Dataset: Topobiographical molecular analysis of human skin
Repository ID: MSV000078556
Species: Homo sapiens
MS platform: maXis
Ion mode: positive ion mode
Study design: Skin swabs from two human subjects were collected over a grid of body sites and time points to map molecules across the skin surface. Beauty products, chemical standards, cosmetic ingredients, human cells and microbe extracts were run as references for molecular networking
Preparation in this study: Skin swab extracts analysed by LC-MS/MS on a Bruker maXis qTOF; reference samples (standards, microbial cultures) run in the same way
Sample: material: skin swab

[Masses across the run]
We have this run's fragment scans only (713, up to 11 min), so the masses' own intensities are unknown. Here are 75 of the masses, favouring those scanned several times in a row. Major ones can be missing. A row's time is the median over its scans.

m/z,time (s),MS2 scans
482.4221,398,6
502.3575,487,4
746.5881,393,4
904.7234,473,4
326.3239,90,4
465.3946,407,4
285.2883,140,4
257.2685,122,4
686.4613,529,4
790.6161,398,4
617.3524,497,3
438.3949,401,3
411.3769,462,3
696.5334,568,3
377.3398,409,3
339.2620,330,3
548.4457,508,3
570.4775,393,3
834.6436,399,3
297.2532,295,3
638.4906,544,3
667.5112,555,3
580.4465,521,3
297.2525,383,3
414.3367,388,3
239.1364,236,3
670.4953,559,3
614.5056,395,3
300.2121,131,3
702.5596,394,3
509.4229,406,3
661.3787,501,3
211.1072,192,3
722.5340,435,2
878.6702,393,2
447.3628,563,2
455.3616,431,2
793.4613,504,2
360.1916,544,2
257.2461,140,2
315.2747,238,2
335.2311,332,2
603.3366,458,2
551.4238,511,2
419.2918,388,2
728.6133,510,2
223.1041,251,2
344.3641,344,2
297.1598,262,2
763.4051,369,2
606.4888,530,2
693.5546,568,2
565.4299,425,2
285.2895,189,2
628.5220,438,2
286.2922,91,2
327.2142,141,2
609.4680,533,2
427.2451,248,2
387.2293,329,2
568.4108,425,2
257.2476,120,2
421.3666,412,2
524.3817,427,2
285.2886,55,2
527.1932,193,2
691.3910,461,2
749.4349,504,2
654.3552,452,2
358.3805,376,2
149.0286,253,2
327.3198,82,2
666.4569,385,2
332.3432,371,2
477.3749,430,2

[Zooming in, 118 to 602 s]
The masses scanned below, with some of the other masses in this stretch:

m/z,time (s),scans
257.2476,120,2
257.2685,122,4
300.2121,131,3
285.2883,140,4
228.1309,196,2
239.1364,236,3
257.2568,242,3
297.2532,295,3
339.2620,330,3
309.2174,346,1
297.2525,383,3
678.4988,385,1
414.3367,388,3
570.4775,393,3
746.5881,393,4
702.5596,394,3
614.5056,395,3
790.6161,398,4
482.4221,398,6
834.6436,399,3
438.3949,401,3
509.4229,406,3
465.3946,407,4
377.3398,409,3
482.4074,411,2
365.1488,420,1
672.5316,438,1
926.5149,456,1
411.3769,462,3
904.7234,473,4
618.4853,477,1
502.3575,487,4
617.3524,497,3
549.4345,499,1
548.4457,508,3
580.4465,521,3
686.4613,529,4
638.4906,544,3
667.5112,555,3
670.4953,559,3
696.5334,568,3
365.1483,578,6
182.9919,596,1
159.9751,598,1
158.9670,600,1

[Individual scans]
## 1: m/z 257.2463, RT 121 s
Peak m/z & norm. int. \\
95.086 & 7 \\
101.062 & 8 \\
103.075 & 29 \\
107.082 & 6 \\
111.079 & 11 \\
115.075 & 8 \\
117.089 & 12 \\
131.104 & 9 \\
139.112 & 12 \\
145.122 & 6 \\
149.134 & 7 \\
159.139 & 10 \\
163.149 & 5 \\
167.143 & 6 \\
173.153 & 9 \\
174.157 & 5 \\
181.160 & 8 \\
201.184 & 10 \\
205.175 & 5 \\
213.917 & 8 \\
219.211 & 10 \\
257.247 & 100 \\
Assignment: Best ion formula, uncertain: C16H33O2+.

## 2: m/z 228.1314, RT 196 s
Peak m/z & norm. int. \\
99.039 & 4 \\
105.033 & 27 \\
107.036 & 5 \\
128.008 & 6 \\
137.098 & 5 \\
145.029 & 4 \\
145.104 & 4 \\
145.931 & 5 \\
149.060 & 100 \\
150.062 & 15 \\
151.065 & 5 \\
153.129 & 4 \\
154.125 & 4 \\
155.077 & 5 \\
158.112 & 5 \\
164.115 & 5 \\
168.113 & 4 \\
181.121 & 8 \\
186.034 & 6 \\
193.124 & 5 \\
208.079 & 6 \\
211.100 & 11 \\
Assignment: Best ion formula, uncertain: C12H19O4+. The selected precursor is its M+1 isotope peak. (p = 0.61)

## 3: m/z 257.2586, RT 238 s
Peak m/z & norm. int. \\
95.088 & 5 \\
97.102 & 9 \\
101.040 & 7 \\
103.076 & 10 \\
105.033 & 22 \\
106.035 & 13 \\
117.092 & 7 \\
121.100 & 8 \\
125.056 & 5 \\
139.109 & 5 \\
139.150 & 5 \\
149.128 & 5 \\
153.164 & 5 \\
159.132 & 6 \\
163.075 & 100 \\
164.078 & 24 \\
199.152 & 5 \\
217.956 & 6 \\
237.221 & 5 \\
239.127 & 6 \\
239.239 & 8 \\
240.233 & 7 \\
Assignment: The ion is C15H33N2O+. This scan alone may not settle the call. Much of the strong signal is not assigned to this ion.

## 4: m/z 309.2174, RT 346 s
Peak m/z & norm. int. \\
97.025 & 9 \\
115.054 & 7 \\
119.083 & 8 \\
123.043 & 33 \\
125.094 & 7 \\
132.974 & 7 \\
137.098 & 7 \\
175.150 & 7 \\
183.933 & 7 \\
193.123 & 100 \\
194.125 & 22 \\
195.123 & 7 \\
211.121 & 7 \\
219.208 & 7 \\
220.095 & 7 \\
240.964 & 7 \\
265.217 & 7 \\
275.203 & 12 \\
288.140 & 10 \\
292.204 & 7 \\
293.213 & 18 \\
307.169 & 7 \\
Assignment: Best ion formula, uncertain: C17H29N2O3+. This scan alone may not settle the call. (p = 0.74).
Peak assignments: 219.208 C16H27+; 211.121 C14H15N2+; 193.123 C12H17O2+; 125.094 C8H13O+; 123.043 C7H7O2+; 119.083 C9H11+; 115.054 C9H7+

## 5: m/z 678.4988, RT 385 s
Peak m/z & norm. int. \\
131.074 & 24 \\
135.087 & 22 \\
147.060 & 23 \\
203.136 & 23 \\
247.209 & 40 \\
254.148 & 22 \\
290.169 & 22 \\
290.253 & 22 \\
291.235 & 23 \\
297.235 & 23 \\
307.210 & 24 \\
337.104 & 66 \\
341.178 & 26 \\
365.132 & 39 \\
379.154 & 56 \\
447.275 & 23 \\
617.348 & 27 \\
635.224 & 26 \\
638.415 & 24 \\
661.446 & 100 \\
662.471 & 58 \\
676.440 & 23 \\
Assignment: Best ion formula, uncertain: C36H73NO8P+. This scan alone may not settle the call.

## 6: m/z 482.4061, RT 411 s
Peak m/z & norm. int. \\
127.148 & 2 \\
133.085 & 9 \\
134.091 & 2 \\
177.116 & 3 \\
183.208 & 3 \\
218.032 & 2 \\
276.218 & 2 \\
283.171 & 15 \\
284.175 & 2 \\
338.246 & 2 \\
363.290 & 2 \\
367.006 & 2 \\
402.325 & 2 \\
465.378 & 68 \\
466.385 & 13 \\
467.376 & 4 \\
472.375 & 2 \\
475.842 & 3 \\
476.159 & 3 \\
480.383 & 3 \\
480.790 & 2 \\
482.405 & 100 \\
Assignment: Likely formula C25H52O7 ([M+NH4]+, ion C25H56NO7+). (p = 0.85). Class: Organooxygen compounds.
Structure candidates for C25H52O7 [M+NH4]+, most likely first: CCCCCCCCCCCCCOCCOCCOCCOCCOCCOCCO: 0.33; CC(C)CCCCCCCCCCOCCOCCOCCOCCOCCOCCO: 0.15; other: 0.52
Peak assignments: 482.405 C25H56NO7+ precursor; 465.378 C25H53O7+; 283.171 C12H27O7+; 183.208 C13H27+

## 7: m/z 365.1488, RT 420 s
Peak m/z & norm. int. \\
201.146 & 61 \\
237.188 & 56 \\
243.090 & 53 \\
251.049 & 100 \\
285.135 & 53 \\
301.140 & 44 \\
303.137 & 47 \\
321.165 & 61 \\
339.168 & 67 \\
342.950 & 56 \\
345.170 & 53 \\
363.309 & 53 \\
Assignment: Best ion formula, uncertain: C19H22N2NaO4+. This ion alone may not settle the call.

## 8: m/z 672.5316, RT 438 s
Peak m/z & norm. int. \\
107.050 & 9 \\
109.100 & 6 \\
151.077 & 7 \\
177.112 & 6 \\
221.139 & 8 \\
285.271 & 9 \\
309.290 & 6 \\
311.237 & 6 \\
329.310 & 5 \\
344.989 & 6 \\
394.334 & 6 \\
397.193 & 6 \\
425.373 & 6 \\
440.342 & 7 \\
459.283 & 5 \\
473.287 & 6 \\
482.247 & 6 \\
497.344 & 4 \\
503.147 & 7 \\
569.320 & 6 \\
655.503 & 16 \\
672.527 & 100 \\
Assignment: Best ion formula, uncertain: C34H74NO11+. This scan alone may not settle the call.

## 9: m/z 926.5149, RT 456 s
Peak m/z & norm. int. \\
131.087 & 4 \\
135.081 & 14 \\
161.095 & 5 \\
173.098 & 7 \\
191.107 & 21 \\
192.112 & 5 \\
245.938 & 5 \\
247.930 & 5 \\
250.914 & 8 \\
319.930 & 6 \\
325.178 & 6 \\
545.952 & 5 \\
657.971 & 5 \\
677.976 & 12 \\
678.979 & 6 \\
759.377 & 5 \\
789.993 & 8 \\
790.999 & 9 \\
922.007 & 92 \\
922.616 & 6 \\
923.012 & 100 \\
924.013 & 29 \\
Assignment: Best ion formula, uncertain: C47H76NO17+. This scan alone may not settle the call. Much of the strong signal is not assigned to this ion.

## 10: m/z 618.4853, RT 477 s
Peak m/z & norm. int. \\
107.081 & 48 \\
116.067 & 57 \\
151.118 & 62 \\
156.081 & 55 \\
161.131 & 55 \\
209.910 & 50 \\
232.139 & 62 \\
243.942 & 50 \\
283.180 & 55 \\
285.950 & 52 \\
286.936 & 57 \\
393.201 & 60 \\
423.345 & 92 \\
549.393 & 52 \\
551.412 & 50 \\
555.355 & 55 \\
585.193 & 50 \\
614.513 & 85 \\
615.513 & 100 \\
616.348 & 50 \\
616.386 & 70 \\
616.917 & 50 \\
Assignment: Best ion formula, uncertain: C36H69KNO4+. This ion alone may not settle the call.

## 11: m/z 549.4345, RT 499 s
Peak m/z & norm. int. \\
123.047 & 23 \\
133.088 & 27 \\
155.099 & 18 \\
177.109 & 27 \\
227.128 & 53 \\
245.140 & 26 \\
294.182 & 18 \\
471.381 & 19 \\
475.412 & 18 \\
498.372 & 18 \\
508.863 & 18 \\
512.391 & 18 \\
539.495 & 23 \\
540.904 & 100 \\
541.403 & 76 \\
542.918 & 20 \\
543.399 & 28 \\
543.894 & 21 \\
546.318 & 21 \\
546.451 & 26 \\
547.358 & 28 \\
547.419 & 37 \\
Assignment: Best ion formula, uncertain: C30H61O8+. This ion alone may not settle the call.

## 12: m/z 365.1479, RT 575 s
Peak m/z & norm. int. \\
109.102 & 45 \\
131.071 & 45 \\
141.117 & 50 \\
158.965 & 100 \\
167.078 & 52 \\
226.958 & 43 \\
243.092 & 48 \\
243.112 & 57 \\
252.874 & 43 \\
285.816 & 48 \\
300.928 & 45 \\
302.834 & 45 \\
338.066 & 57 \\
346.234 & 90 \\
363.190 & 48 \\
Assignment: Best ion formula, uncertain: C19H22N2NaO4+. This ion alone may not settle the call.

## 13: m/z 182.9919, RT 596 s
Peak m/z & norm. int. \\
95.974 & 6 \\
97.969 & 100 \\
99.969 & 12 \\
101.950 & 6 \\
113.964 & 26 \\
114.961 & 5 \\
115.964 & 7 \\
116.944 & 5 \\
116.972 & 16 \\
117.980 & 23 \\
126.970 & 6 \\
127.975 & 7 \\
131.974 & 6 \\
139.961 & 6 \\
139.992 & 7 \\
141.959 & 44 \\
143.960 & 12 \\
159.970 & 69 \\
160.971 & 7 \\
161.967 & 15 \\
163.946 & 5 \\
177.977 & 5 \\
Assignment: Likely inorganic or metal-containing ion. (p = 0.80)

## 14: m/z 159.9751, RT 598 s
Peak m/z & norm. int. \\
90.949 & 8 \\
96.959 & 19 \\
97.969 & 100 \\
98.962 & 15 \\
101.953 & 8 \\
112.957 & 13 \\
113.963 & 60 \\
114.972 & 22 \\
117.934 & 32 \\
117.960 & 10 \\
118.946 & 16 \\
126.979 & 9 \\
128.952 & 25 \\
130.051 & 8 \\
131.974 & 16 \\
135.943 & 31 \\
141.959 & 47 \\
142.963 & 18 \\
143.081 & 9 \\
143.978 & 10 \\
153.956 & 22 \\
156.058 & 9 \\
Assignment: Likely inorganic or metal-containing ion. (p = 0.80)

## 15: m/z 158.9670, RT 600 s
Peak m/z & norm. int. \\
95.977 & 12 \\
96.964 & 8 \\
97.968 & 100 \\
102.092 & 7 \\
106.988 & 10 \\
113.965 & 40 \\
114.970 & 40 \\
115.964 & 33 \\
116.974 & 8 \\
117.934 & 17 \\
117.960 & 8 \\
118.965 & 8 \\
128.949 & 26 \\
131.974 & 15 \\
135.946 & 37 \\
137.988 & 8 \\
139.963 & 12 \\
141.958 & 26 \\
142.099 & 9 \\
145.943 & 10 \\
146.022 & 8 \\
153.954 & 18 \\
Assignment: Likely inorganic or metal-containing ion. This scan alone may not settle the call. (p = 0.54)

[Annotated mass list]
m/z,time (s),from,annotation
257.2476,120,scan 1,tentatively C16H33O2+
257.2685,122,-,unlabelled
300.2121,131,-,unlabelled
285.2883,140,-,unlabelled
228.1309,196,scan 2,perhaps an isotope peak of C12H19O4+
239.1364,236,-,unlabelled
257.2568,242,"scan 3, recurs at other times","probably C15H33N2O+ (the spectrum may be mixed) (perhaps background, or a peak's tail)"
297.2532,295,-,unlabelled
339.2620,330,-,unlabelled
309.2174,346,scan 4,tentatively C17H29N2O3+
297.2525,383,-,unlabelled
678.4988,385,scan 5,"tentatively C36H73NO8P+, in a PEG-type series, so probably a contaminant"
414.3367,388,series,"likely a PEG-type polymer or detergent, in a series with steps of C2H4O"
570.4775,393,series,"likely a PEG-type polymer or detergent, in a series with steps of C2H4O"
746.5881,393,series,"likely a PEG-type polymer or detergent, in a series with steps of C2H4O"
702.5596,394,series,"likely a PEG-type polymer or detergent, in a series with steps of C2H4O"
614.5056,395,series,"likely a PEG-type polymer or detergent, in a series with steps of C2H4O"
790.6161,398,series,"likely a PEG-type polymer or detergent, in a series with steps of C2H4O"
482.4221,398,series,"likely a PEG-type polymer or detergent, in a series with steps of C2H4O"
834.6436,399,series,"likely a PEG-type polymer or detergent, in a series with steps of C2H4O"
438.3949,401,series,"likely a PEG-type polymer or detergent, in a series with steps of C2H4O"
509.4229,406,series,"likely a PEG-type polymer or detergent, in a series with steps of C2H4O"
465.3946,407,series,"likely a PEG-type polymer or detergent, in a series with steps of C2H4O"
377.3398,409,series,"likely a PEG-type polymer or detergent, in a series with steps of C2H4O"
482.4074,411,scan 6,probably C25H52O7 [M+NH4]+
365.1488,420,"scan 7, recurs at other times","tentatively C19H22N2NaO4+ (perhaps background, or a peak's tail)"
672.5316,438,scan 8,tentatively C34H74NO11+
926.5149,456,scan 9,tentatively C47H76NO17+ (the spectrum may be mixed)
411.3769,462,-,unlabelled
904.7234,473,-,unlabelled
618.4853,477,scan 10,tentatively C36H69KNO4+
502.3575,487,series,"likely a PEG-type polymer or detergent, in a series with steps of C2H4O"
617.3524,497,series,"likely a PEG-type polymer or detergent, in a series with steps of C2H4O"
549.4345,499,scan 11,tentatively C30H61O8+
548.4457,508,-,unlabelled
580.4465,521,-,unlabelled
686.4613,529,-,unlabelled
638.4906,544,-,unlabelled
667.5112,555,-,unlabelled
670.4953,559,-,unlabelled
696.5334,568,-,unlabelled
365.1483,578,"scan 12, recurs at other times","tentatively C19H22N2NaO4+ (perhaps background, or a peak's tail)"
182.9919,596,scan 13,probably an inorganic or metal-containing ion
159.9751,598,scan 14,probably an inorganic or metal-containing ion
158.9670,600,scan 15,probably an inorganic or metal-containing ion